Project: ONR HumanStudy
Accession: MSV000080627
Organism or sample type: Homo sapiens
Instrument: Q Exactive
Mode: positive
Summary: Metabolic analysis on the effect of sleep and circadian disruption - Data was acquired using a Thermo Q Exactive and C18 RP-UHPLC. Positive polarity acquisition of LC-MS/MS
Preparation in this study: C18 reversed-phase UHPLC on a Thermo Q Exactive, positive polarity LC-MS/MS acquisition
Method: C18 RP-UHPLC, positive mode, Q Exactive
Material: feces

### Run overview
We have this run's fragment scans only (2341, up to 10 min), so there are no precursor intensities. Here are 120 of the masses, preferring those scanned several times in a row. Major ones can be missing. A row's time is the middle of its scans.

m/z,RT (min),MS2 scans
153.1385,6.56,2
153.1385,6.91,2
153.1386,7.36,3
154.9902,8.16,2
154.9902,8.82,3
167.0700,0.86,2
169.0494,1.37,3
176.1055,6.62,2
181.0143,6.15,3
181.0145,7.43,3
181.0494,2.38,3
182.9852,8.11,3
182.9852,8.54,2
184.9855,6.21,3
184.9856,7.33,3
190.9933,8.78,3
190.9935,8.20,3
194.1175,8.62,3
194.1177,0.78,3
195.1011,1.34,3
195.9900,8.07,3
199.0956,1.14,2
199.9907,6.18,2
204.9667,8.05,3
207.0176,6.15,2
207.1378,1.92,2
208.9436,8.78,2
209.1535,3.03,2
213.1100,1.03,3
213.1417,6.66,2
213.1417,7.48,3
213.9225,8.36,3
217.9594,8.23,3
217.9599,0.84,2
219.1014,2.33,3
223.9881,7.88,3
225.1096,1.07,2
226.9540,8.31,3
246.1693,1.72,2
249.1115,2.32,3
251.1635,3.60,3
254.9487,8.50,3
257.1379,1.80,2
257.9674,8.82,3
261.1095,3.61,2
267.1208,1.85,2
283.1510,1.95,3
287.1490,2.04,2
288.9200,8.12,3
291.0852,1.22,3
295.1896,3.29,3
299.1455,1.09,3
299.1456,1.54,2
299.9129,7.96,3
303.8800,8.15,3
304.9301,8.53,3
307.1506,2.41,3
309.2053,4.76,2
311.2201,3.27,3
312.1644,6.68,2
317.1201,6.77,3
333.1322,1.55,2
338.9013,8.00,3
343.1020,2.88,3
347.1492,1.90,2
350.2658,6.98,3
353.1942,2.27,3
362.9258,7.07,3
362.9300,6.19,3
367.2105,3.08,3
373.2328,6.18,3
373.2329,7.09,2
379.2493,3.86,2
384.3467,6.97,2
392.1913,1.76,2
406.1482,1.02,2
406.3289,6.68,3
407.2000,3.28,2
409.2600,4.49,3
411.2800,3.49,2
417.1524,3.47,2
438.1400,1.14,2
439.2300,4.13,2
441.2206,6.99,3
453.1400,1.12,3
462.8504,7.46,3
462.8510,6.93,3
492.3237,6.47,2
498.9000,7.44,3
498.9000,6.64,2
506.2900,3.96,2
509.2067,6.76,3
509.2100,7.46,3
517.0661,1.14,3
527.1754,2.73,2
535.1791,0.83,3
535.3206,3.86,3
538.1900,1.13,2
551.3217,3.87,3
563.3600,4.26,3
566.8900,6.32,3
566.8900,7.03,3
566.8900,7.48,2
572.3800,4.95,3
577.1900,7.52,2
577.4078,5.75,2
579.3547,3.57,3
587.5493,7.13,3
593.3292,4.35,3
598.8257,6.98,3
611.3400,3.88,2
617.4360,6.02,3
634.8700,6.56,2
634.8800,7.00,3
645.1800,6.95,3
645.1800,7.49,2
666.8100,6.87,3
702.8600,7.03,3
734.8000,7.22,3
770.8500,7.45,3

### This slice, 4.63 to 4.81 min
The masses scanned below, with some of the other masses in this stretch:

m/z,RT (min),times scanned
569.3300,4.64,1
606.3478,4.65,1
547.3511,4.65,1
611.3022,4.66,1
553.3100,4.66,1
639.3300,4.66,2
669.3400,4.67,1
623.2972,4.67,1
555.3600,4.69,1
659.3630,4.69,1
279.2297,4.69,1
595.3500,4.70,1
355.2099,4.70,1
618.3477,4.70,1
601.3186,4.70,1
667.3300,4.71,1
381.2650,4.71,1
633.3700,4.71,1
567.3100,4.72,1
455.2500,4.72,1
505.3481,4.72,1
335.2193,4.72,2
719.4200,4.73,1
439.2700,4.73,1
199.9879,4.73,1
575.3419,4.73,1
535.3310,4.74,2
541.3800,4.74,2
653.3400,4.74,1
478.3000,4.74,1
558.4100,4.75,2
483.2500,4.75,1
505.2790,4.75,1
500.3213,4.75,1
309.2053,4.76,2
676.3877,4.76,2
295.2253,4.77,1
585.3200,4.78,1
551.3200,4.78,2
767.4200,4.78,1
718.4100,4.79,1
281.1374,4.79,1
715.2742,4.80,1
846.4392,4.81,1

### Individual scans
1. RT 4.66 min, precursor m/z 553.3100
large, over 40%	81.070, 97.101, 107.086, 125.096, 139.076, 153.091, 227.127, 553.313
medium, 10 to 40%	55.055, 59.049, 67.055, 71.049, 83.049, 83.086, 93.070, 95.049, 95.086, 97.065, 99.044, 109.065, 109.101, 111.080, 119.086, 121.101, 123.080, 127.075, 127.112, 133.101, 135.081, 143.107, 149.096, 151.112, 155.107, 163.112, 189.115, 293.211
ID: Small ions: 109.101 C8H13+, 107.086 C8H11+, 97.101 C7H13+, 93.070 C7H9+, 81.070 C6H9+.

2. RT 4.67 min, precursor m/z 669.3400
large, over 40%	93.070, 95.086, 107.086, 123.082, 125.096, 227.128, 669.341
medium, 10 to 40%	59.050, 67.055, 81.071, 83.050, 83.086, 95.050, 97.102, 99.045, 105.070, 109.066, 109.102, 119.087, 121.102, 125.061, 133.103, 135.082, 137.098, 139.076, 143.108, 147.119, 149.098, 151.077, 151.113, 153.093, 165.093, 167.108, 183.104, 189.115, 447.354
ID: Likely formula C32H54O13 ([M+Na]+, ion C32H54NaO13+). This ion alone may not settle the call. Confidence 0.92.

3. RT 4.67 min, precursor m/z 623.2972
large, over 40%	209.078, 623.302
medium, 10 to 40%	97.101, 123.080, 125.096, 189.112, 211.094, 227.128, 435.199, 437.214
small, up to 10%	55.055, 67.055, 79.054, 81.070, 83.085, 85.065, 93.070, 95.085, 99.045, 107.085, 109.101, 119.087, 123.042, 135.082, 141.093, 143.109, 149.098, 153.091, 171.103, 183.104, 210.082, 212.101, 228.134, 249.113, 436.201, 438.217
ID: Tentative composition C30H48NaO12+. Confidence 0.58.

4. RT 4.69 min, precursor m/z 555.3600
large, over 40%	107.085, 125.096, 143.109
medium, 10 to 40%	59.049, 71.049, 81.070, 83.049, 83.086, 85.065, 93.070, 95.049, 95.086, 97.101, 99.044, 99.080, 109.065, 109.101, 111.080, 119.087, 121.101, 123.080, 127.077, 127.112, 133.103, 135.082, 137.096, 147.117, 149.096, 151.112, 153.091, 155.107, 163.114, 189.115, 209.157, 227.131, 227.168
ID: Small ions: 109.101 C8H13+, 107.085 C8H11+, 97.101 C7H13+, 81.070 C6H9+, 59.049 C3H7O+.

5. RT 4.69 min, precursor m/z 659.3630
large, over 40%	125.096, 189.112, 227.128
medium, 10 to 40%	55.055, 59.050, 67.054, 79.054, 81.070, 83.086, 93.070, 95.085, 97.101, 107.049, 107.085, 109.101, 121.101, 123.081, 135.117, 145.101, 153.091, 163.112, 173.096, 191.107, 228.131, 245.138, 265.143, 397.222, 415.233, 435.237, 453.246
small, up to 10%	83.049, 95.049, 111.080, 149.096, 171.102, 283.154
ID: Small ions: 135.117 C10H15+, 107.085 C8H11+, 97.101 C7H13+, 83.086 C6H11+, 81.070 C6H9+. Ranked ion formulas (unconfirmed): C33H55O13+ 0.15.

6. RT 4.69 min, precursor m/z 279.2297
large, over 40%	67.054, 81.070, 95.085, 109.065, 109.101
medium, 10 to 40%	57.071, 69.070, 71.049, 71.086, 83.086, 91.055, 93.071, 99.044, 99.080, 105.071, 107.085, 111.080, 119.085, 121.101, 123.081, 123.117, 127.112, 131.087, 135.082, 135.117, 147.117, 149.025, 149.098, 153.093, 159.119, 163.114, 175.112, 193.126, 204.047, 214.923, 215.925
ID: Tentative composition C18H31O2+. Confidence 0.89.

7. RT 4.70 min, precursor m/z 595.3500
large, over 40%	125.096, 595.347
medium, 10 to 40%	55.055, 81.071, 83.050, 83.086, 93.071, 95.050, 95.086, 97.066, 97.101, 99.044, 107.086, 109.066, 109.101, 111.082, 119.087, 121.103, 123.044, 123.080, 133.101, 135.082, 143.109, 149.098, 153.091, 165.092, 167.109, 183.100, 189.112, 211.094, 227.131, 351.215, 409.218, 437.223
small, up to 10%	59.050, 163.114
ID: Small ions: 107.086 C8H11+, 97.101 C7H13+, 95.086 C7H11+, 93.071 C7H9+, 83.086 C6H11+.

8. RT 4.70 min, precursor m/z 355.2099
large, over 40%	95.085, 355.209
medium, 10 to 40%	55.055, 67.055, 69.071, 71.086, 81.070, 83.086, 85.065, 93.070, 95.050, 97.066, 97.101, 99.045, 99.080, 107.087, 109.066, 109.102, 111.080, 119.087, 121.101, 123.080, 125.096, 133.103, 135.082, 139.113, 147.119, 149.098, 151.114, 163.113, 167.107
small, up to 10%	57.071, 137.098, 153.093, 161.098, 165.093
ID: Likely formula C19H30O6 ([M+H]+, ion C19H31O6+). Confidence 0.82.

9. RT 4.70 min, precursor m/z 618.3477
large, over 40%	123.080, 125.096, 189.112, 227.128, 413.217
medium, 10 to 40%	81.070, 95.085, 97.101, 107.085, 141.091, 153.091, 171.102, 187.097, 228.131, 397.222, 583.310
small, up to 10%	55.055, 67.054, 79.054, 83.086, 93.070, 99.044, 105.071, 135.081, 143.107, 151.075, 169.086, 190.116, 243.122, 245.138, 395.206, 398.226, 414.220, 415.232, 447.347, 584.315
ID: Neutral losses: H2O + NH3 to 583.310. Tentative composition C30H52NO12+. This ion alone may not settle the call. Confidence 0.79.

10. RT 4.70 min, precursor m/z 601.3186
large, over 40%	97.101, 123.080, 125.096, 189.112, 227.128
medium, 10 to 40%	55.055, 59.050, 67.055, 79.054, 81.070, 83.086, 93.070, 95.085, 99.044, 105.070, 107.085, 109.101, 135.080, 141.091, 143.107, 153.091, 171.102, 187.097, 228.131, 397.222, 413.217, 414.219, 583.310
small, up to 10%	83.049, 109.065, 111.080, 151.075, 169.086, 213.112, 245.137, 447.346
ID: Neutral losses: H2O to 583.310. Likely formula C30H48O12 ([M+H]+, ion C30H49O12+). A better scan would help confirm this. Confidence 0.85.

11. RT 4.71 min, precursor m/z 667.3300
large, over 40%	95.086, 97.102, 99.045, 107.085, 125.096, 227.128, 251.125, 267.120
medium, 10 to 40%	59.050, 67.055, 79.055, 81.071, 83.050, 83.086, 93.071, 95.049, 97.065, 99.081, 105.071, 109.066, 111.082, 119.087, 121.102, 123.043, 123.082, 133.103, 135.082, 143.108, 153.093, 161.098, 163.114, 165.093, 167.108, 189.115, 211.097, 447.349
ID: Tentative composition C32H52NaO13+. This ion alone may not settle the call. Confidence 0.67.

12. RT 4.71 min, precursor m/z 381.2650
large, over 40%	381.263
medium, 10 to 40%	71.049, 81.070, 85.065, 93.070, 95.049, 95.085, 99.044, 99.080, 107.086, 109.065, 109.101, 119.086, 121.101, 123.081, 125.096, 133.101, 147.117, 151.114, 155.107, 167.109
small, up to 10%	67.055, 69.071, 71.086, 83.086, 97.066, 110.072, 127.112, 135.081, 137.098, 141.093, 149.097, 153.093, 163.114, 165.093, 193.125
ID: Tentative composition C22H37O5+. Confidence 0.64.

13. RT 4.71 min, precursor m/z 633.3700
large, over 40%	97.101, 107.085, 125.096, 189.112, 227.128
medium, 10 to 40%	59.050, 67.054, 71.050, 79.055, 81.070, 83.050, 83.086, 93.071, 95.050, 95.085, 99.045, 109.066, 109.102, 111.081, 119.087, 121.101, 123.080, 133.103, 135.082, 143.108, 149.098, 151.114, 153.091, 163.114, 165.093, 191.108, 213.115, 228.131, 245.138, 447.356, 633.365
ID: Small ions: 99.045 C5H7O2+, 97.101 C7H13+, 83.086 C6H11+, 81.070 C6H9+, 67.054 C5H7+.

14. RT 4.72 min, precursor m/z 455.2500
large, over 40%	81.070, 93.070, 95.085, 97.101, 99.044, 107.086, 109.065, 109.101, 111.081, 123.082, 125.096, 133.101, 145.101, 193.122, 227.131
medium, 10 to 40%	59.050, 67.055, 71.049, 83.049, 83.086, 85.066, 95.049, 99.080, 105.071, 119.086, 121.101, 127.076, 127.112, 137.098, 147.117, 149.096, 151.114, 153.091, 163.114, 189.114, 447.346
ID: Small ions: 109.101 C8H13+, 107.086 C8H11+, 95.085 C7H11+, 93.070 C7H9+, 81.070 C6H9+. Ranked ion formulas (unconfirmed): C20H39O11+ 0.24.

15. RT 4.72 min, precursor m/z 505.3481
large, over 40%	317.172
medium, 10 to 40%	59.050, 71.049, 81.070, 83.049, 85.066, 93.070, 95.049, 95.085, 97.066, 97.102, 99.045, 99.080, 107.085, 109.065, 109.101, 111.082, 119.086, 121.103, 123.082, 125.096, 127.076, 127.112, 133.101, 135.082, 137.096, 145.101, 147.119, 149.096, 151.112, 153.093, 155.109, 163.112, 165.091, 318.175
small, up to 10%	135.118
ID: Small ions: 109.101 C8H13+, 107.085 C8H11+, 95.085 C7H11+, 93.070 C7H9+, 81.070 C6H9+.

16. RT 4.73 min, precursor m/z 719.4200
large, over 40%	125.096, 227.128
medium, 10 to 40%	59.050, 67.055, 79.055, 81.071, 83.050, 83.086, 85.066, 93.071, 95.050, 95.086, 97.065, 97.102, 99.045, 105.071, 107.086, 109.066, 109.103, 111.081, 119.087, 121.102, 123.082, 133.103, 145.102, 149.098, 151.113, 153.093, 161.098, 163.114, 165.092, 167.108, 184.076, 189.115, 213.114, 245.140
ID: Small ions: 107.086 C8H11+, 97.102 C7H13+, 95.086 C7H11+, 93.071 C7H9+, 83.086 C6H11+.

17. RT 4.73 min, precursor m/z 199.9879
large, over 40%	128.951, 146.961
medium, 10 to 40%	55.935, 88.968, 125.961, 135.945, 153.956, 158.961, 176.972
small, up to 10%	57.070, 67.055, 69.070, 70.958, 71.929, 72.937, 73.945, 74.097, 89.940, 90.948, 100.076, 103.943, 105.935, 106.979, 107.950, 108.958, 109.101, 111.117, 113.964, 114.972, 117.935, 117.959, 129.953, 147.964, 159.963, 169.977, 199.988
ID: Likely inorganic or metal-containing ion. Confidence 0.80.

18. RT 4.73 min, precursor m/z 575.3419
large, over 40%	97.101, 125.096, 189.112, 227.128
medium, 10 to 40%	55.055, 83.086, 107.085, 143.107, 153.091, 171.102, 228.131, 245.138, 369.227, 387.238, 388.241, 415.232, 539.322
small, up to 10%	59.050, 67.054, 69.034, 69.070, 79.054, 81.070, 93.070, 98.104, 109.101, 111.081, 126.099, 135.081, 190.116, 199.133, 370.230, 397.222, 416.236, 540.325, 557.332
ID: Neutral losses: 2 H2O to 539.322. Assigned ions: 227.128 C12H19O4+, 189.112 C9H17O4+, 97.101 C7H13+. Tentative composition C29H51O11+.

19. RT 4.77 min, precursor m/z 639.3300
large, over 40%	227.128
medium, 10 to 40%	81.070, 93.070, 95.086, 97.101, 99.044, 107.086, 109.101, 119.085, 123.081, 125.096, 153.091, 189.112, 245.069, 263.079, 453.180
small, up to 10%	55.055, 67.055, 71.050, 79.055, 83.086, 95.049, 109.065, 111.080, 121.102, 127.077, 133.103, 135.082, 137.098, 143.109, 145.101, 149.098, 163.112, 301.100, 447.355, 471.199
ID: Tentative composition C31H52NaO12+.

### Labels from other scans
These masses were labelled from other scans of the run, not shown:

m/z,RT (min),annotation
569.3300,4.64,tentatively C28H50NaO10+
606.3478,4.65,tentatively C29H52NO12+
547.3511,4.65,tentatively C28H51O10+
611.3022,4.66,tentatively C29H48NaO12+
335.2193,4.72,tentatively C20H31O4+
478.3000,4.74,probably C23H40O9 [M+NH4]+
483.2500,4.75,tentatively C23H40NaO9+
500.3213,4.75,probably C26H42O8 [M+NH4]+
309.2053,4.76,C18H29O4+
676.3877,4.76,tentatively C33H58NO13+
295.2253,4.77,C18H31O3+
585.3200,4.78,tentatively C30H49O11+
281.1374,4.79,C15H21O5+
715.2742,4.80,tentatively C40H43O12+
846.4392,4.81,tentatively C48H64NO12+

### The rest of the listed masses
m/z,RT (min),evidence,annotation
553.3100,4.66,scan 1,not assigned
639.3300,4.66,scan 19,tentatively C31H52NaO12+
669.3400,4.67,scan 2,probably C32H54O13 [M+Na]+
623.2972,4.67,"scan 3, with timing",probably [M+Na]+ of the molecule that gives 601.3186 (C30H48O12)
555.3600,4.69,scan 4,not assigned
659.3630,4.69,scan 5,not assigned
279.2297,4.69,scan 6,tentatively C18H31O2+
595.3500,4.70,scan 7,not assigned
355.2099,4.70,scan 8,probably C19H30O6 [M+H]+
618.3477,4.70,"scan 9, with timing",probably [M+NH4]+ of the molecule that gives 601.3186 (C30H48O12)
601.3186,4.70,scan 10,probably C30H48O12 [M+H]+
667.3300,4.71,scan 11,tentatively C32H52NaO13+
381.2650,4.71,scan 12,tentatively C22H37O5+
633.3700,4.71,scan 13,not assigned
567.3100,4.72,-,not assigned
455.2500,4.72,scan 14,not assigned
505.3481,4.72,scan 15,not assigned
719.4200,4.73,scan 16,not assigned
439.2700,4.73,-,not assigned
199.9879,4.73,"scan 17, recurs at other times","probably an inorganic or metal-containing ion (perhaps background, or a peak's tail)"
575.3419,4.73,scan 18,tentatively C29H51O11+
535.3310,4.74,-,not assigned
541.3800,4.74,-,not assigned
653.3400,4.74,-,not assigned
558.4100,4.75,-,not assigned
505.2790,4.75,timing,probably [M+Na]+ of the molecule that gives 500.3213 (C26H42O8)
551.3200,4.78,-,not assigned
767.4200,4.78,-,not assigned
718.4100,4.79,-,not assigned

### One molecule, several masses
- At 4.70 min, 3 masses probably come from one molecule, C30H48O12: 601.3186 [M+H]+, 623.2972 [M+Na]+ and 618.3477 [M+NH4]+.
- At 4.75 min, 2 masses probably come from one molecule, C26H42O8: 500.3213 [M+NH4]+ and 505.2790 [M+Na]+.